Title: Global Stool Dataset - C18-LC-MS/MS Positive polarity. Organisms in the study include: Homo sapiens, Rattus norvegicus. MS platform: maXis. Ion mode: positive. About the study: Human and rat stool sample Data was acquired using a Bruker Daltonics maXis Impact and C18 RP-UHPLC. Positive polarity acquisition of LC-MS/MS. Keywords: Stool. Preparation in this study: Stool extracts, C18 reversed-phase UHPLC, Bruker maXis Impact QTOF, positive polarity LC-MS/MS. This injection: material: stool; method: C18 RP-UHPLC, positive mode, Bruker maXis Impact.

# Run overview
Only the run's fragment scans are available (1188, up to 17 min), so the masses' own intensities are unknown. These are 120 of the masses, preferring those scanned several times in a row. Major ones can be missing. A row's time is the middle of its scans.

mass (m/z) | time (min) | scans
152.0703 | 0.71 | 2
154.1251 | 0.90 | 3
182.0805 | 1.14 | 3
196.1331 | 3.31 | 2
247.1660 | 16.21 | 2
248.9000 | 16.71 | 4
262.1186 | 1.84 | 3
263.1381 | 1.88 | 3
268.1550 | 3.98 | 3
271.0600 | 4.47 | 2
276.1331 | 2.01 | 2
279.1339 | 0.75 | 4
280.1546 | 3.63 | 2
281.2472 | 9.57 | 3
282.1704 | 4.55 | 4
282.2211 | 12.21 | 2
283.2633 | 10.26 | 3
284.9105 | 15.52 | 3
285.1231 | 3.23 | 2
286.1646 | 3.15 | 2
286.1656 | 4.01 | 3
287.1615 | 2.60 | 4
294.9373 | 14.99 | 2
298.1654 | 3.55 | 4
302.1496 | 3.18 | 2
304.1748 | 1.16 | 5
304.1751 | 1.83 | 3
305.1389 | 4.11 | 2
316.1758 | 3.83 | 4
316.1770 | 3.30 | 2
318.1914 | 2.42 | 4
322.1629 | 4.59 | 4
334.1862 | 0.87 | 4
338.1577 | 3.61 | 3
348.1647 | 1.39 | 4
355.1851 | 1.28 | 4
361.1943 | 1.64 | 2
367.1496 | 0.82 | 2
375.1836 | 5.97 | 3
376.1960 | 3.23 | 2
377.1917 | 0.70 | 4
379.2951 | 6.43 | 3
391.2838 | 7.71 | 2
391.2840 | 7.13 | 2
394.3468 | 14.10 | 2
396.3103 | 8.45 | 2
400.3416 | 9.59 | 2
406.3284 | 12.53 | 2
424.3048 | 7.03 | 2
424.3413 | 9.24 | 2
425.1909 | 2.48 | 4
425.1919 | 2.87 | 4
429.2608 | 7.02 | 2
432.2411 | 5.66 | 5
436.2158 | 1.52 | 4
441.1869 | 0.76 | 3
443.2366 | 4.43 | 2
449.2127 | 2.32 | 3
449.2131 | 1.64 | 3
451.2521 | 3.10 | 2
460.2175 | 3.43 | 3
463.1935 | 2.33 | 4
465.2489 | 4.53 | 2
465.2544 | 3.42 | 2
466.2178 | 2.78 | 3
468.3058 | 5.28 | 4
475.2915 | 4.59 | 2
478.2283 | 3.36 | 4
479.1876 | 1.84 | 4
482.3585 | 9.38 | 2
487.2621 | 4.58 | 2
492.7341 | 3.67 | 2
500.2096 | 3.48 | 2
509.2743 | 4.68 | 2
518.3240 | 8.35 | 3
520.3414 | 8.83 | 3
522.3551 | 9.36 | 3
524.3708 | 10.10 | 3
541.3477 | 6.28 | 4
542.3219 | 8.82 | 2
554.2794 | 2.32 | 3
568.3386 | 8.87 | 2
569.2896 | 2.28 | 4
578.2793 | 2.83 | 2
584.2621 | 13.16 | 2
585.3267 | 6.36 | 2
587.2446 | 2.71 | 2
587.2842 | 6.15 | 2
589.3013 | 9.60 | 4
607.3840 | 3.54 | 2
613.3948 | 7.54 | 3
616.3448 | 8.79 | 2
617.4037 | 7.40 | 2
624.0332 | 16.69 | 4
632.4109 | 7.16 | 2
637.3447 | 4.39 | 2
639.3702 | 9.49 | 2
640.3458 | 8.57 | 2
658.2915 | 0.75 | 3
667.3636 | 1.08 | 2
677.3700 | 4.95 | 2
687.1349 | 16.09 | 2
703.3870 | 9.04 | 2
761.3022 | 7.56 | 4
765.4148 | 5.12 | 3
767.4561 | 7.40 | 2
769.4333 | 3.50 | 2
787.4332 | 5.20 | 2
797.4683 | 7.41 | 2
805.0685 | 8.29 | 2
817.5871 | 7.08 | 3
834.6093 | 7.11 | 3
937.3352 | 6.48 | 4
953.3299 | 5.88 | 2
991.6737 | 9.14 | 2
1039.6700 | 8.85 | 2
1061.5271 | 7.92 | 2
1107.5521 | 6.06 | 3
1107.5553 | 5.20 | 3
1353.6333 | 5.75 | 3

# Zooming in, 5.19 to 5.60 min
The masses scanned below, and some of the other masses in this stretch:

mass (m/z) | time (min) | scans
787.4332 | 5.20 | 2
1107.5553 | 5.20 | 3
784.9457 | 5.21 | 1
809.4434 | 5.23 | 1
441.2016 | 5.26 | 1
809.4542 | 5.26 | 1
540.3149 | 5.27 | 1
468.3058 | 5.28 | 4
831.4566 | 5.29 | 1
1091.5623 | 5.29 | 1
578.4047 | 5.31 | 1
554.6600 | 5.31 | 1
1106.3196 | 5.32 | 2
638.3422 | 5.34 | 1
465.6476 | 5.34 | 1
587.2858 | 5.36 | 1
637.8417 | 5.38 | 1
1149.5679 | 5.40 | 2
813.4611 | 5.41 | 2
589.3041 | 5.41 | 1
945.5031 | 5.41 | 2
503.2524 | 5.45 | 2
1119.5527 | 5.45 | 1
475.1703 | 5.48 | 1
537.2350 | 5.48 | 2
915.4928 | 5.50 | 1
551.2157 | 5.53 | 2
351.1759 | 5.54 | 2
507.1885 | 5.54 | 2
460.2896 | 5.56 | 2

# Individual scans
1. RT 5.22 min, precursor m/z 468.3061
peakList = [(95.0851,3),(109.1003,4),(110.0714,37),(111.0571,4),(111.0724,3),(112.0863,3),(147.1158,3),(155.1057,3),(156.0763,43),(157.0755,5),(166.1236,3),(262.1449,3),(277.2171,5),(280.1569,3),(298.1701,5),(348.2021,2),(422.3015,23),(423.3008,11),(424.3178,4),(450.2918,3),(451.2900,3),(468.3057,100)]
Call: Fragment formulas: 156.0763 C6H10N3O2+, 110.0714 C5H8N3+. C24H42N3O6+; most likely C24H41N3O6 as [M+H]+. No structure assigned. Confidence 0.91.

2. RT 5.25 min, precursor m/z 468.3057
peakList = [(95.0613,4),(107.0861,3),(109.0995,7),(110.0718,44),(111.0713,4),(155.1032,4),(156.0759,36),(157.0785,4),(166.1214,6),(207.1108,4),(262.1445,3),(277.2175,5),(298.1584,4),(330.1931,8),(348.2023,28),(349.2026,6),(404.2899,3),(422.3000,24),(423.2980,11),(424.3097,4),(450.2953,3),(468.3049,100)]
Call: Losses from the precursor: CH2O2 to 422.3000. Tentative composition C24H42N3O6+. Confidence 0.82. Class: Carboxylic acids and derivatives.
Chance of each structure for C24H41N3O6 [M+H]+:
CCCCCCCCC1OOC(CCCCCCCC(=O)NC(Cc2cnc[nH]2)C(=O)O)O1 (in silico), p=0.12
other, p=0.88

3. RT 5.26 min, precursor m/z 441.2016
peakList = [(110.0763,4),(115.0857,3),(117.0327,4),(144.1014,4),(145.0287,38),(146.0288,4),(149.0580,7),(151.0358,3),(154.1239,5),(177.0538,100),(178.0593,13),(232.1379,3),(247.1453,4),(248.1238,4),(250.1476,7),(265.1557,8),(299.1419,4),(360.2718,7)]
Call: [M+H]+ of C24H28N2O6, probably Diferuloyl putrescine, COc1cc(C=CC(=O)NCCCCNC(=O)C=Cc2ccc(O)c(OC)c2)ccc1O. Confidence 0.88. Class: Cinnamic acids and derivatives. This scan alone may not settle the call.
Chance of each structure for C24H28N2O6 [M+H]+:
Diferuloyl putrescine, COc1cc(C=CC(=O)NCCCCNC(=O)C=Cc2ccc(O)c(OC)c2)ccc1O, p=0.88
other, p=0.12

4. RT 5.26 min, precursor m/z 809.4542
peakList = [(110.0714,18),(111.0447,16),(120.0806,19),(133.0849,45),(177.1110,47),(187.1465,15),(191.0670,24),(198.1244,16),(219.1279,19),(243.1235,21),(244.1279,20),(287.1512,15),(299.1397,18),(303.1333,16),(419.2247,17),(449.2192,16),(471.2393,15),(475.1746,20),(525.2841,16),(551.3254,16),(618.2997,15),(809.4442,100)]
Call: Low-mass fragments fit 120.0806 C8H10N+.

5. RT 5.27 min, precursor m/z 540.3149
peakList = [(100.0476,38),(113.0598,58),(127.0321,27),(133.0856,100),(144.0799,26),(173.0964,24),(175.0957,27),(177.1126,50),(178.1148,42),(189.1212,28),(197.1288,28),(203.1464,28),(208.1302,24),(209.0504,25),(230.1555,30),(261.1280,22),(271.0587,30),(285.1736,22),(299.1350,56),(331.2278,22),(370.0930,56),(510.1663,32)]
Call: Low-mass fragments fit 144.0799 C10H10N+, 133.0856 C6H13O3+, 113.0598 C6H9O2+.

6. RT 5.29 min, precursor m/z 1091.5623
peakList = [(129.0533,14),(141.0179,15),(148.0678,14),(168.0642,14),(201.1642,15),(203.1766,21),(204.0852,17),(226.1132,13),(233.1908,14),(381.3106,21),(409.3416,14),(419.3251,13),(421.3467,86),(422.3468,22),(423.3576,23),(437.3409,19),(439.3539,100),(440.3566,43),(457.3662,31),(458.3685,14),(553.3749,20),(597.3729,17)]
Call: Tentative composition C53H87O23+. This scan alone may not settle the call.

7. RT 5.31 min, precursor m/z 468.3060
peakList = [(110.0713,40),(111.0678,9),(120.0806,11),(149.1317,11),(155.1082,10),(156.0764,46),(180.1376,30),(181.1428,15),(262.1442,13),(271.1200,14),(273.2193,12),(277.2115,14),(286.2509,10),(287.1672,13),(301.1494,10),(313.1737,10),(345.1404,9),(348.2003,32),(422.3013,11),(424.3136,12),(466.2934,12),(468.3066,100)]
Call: Losses from the precursor: CH2O2 to 422.3013. Tentative composition C24H42N3O6+. This scan alone may not settle the call. Confidence 0.87.

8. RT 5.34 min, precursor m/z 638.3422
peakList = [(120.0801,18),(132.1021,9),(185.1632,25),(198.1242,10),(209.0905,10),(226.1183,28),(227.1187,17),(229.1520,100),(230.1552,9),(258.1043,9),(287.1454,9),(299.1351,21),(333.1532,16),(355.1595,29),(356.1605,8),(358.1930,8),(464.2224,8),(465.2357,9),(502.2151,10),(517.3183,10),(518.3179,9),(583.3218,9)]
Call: Low-mass fragments fit 132.1021 C6H14NO2+, 120.0801 C8H10N+.

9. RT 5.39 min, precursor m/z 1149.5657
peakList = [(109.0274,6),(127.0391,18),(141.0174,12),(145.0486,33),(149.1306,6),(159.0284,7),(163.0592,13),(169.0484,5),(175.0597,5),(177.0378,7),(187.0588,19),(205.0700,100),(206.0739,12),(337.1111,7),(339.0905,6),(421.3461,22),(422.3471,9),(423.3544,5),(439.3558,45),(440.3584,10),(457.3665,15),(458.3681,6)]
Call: Fragment formulas: 439.3558 C30H47O2+, 421.3461 C30H45O+, 205.0700 C8H13O6+, 187.0588 C8H11O5+, 145.0486 C6H9O4+, 127.0391 C6H7O3+. [M+H]+ of C55H88O25; a weak lead is CC(=O)OC1C(OC2OC(C)C(O)C(O)C2O)C(C)(C)CC2C3=CCC4C5(C)CCC(OC6OC(C(=O)O)C(O)C(OC7OC(CO)C(O)C7O)C6OC6OC(CO)C(O)C(O)C6O)C(C)(C)C5CCC4(C)C3(C)CC(O)C21CO or something close to it. Confidence 0.51.

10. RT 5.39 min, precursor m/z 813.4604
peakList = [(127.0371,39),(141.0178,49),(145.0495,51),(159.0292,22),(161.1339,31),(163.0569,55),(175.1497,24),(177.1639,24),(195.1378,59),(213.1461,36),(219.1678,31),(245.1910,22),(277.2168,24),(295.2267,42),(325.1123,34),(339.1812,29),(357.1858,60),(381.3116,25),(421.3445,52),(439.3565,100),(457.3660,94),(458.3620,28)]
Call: Fragments: 457.3660 C30H49O3+, 439.3565 C30H47O2+, 357.1858 C25H25O2+. Tentative composition C42H69O15+. Confidence 0.86.
Chance of each structure for C42H68O15 [M+H]+:
CC1(CO)CCC2(CO)C(O)CC3(C)C(=CCC4C5(C)CCC(OC6OC(C(=O)O)C(O)C(OC7OC(CO)C(O)C(O)C7O)C6O)C(C)(C)C5CCC43C)C2C1, p=0.15
Kudzusaponin SA1, CC1(C)CC2C3=CCC4C5(C)CCC(OC6OC(C(=O)O)C(O)C(O)C6OC6OC(CO)C(O)C(O)C6O)C(C)(CO)C5CCC4(C)C3(C)CCC2(C)C(O)C1O, p=0.11
CC1(CO)CC(O)C2(C)CCC3(C)C(=CCC4C5(C)CCC(OC6OC(C(=O)O)C(O)C(O)C6OC6OC(CO)C(O)C(O)C6O)C(C)(CO)C5CCC43C)C2C1, p=0.03
other, p=0.71

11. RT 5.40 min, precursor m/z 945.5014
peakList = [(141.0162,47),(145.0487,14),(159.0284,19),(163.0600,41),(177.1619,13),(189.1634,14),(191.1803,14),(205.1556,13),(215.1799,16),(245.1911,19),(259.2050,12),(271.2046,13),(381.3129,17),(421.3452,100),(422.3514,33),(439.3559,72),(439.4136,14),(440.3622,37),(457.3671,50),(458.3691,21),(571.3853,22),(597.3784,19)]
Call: Assigned ions: 571.3853 C31H55O9+, 457.3671 C30H49O3+, 439.3559 C30H47O2+, 421.3452 C30H45O+, 163.0600 C6H11O5+, 159.0284 C6H7O5+. C47H77O19+; most likely C47H76O19 as [M+H]+. No structure assigned. Confidence 0.93.
Chance of each structure for C47H76O19 [M+H]+:
Kudzusaponin SA2, CC1(C)CC2C3=CCC4C5(C)CCC(OC6OC(C(=O)O)C(O)C(O)C6OC6OC(CO)C(O)C(O)C6O)C(C)(CO)C5CCC4(C)C3(C)CCC2(C)C(OC2OCC(O)C(O)C2O)C1O, p=0.20
CC1(C)CC2C3=CCC4C5(C)CCC(OC6OC(C(=O)O)C(O)C(O)C6OC6OC(CO)C(O)C(O)C6O)C(C)(CO)C5CCC4(C)C3(C)CCC2(C)C(O)C1OC1OCC(O)C(O)C1O, p=0.03
other, p=0.77

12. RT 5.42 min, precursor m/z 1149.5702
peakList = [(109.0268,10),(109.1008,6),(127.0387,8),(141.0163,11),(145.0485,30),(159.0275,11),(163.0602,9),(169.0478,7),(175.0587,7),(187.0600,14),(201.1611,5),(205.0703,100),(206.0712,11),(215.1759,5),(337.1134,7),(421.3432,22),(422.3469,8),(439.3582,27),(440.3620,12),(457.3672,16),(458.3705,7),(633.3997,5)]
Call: Assigned product ions: 205.0703 C8H13O6+, 145.0485 C6H9O4+. [M+H]+ of C55H88O25; a weak lead is CC(=O)OC1C(OC2OC(C)C(O)C(O)C2O)C(C)(C)CC2C3=CCC4C5(C)CCC(OC6OC(C(=O)O)C(O)C(OC7OC(CO)C(O)C7O)C6OC6OC(CO)C(O)C(O)C6O)C(C)(C)C5CCC4(C)C3(C)CC(O)C21CO or something close to it. Confidence 0.51.

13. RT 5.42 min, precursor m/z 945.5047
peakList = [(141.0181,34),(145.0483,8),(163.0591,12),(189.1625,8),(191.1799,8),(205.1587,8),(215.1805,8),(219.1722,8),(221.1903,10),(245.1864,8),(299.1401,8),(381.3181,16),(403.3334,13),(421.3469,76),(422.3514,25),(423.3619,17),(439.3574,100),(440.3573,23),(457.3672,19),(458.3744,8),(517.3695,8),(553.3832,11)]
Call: Fragment formulas: 457.3672 C30H49O3+, 439.3574 C30H47O2+, 423.3619 C30H47O+, 421.3469 C30H45O+, 403.3334 C30H43+, 141.0181 C6H5O4+. C47H77O19+; most likely C47H76O19 as [M+H]+. No structure assigned. Confidence 0.95.
Chance of each structure for C47H76O19 [M+H]+:
Kudzusaponin SA2, CC1(C)CC2C3=CCC4C5(C)CCC(OC6OC(C(=O)O)C(O)C(O)C6OC6OC(CO)C(O)C(O)C6O)C(C)(CO)C5CCC4(C)C3(C)CCC2(C)C(OC2OCC(O)C(O)C2O)C1O, p=0.20
CC1(C)CC2C3=CCC4C5(C)CCC(OC6OC(C(=O)O)C(O)C(O)C6OC6OC(CO)C(O)C(O)C6O)C(C)(CO)C5CCC4(C)C3(C)CCC2(C)C(O)C1OC1OCC(O)C(O)C1O, p=0.03
other, p=0.77

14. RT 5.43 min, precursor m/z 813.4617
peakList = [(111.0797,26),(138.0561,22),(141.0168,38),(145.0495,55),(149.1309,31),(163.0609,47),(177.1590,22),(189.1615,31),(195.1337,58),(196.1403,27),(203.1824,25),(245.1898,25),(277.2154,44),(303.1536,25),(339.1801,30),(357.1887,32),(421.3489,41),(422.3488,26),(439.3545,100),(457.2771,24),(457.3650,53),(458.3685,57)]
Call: Tentative composition C42H69O15+.

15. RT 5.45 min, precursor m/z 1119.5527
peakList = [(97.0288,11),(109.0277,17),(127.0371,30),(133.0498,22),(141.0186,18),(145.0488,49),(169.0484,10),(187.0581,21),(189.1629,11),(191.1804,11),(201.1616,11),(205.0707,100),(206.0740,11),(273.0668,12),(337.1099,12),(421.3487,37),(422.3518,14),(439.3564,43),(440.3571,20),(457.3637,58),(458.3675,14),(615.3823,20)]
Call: Tentative composition C54H87O24+. The call may need more than this one scan. Confidence 0.53.

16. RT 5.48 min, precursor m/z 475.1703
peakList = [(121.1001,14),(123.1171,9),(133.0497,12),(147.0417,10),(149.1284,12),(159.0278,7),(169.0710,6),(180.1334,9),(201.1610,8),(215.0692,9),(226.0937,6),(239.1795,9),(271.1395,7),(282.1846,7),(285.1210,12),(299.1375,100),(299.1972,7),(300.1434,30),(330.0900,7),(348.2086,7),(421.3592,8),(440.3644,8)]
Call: Losses from the precursor: C6H8O6 to 299.1375. Low-mass fragments fit 123.1171 C9H15+, 121.1001 C9H13+.

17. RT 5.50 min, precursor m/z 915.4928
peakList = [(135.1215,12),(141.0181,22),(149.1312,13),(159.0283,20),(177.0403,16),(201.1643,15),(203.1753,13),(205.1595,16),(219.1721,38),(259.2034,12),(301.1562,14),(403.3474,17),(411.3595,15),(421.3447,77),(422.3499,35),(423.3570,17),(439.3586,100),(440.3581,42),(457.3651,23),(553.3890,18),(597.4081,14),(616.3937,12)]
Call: The ion is C46H75O18+. This scan alone may not settle the call.

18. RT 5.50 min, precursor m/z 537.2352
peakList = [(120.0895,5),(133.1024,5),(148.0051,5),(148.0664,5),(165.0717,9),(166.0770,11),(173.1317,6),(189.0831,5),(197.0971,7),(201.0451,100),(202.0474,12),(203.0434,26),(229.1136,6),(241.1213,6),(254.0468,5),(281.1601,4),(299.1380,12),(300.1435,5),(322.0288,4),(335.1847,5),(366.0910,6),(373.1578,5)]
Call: Assigned product ions: 299.1380 C17H19N2O3+, 203.0434 C4H12ClN2O5+, 173.1317 C13H17+. Tentative composition C27H38ClN2O7+. Confidence 0.59.
Chance of each structure for C27H37ClN2O7 [M+H]+:
OCC1OC(OCCOCCN2CCN(C(c3ccccc3)c3ccc(Cl)cc3)CC2)C(O)C(O)C1O (in silico), p=0.12
OCC1(OCCOCCN2CCN(C(c3ccccc3)c3ccc(Cl)cc3)CC2)OCC(O)C(O)C1O, p=0.07
OCC1OC(CO)(OCCOCCN2CCN(C(c3ccccc3)c3ccc(Cl)cc3)CC2)C(O)C1O, p=0.05
other, p=0.76

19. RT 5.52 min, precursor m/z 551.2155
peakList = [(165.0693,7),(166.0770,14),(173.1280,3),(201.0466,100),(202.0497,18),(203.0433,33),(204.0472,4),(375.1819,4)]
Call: C27H36ClN2O8+; most likely C27H35ClN2O8 as [M+H]+. No structure assigned. Confidence 0.97. Class: Benzene and substituted derivatives.
Chance of each structure for C27H35ClN2O8 [M+H]+:
O=C(O)C1OC(OCCOCCN2CCN(C(c3ccccc3)c3ccc(Cl)cc3)CC2)C(O)C(O)C1O (in silico), p=0.19
other, p=0.81

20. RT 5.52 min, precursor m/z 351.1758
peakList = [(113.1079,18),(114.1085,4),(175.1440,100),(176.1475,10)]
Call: Losses from the precursor: C6H8O6 to 175.1440. Assigned ions: 175.1440 C8H19N2O2+, 113.1079 C6H13N2+. Tentative composition C14H27N2O8+. Confidence 0.54.
Chance of each structure for C14H26N2O8 [M+H]+:
O=C(O)C1OC(OCCOCCN2CCNCC2)C(O)C(O)C1O (in silico), p=0.12
other, p=0.88

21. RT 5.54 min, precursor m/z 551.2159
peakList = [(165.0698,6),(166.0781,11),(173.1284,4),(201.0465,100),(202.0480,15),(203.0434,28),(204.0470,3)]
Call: The ion is C27H36ClN2O8+. Confidence 0.97. Class: Benzene and substituted derivatives.

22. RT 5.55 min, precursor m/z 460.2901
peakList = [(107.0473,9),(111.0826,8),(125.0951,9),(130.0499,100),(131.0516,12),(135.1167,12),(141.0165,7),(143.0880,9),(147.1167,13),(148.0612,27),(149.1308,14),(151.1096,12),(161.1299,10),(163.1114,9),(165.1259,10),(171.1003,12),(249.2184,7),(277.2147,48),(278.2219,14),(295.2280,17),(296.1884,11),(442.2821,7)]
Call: Tentative composition C23H42NO8+. Confidence 0.79.

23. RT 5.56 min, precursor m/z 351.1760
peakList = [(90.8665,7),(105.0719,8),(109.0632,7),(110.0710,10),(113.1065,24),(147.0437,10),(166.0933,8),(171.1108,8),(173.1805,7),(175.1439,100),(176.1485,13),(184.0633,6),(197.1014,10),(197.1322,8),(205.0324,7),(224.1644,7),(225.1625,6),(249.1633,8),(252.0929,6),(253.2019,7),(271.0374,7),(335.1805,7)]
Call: Losses from the precursor: C6H8O6 to 175.1439. Tentative composition C14H27N2O8+. Confidence 0.59.
Chance of each structure for C14H26N2O8 [M+H]+:
O=C(O)C1OC(OCCOCCN2CCNCC2)C(O)C(O)C1O (in silico), p=0.12
CCCCN(CCCCOC1OC(C(=O)O)C(O)C(O)C1O)N=O, p=0.04
other, p=0.84

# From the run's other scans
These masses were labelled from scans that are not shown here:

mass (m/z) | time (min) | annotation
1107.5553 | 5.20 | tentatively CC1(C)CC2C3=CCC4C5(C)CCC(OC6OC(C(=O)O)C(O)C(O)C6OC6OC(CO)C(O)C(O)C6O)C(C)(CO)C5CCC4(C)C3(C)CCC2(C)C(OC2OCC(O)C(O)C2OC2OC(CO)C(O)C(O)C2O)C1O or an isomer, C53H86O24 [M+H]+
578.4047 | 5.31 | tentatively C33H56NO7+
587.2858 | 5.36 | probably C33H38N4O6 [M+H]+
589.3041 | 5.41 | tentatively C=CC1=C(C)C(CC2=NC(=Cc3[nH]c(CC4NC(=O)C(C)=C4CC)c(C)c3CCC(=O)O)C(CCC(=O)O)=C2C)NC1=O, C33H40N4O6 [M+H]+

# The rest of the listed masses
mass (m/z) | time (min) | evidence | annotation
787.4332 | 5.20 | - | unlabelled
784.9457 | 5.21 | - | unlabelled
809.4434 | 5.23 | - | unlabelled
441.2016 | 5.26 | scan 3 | likely Diferuloyl putrescine, C24H28N2O6 [M+H]+
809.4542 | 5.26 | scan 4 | unlabelled
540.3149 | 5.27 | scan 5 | unlabelled
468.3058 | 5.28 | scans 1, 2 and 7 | probably C24H41N3O6 [M+H]+
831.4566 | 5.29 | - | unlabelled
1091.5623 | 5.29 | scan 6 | tentatively C53H87O23+
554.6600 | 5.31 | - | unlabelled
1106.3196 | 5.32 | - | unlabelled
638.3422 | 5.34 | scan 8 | unlabelled
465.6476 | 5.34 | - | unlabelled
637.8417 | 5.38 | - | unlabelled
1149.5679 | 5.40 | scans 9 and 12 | tentatively CC(=O)OC1C(OC2OC(C)C(O)C(O)C2O)C(C)(C)CC2C3=CCC4C5(C)CCC(OC6OC(C(=O)O)C(O)C(OC7OC(CO)C(O)C7O)C6OC6OC(CO)C(O)C(O)C6O)C(C)(C)C5CCC4(C)C3(C)CC(O)C21CO or an isomer, C55H88O25 [M+H]+
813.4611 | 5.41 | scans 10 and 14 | tentatively C42H69O15+
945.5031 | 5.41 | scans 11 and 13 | probably C47H76O19 [M+H]+
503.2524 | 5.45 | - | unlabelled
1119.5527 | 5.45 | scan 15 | tentatively C54H87O24+
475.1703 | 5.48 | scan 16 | unlabelled
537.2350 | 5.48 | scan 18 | tentatively C27H38ClN2O7+
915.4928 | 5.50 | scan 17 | probably C46H75O18+
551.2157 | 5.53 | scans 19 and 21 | probably C27H35ClN2O8 [M+H]+
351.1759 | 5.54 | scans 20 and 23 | tentatively C14H27N2O8+
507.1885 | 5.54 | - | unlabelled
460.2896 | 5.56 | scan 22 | tentatively C23H42NO8+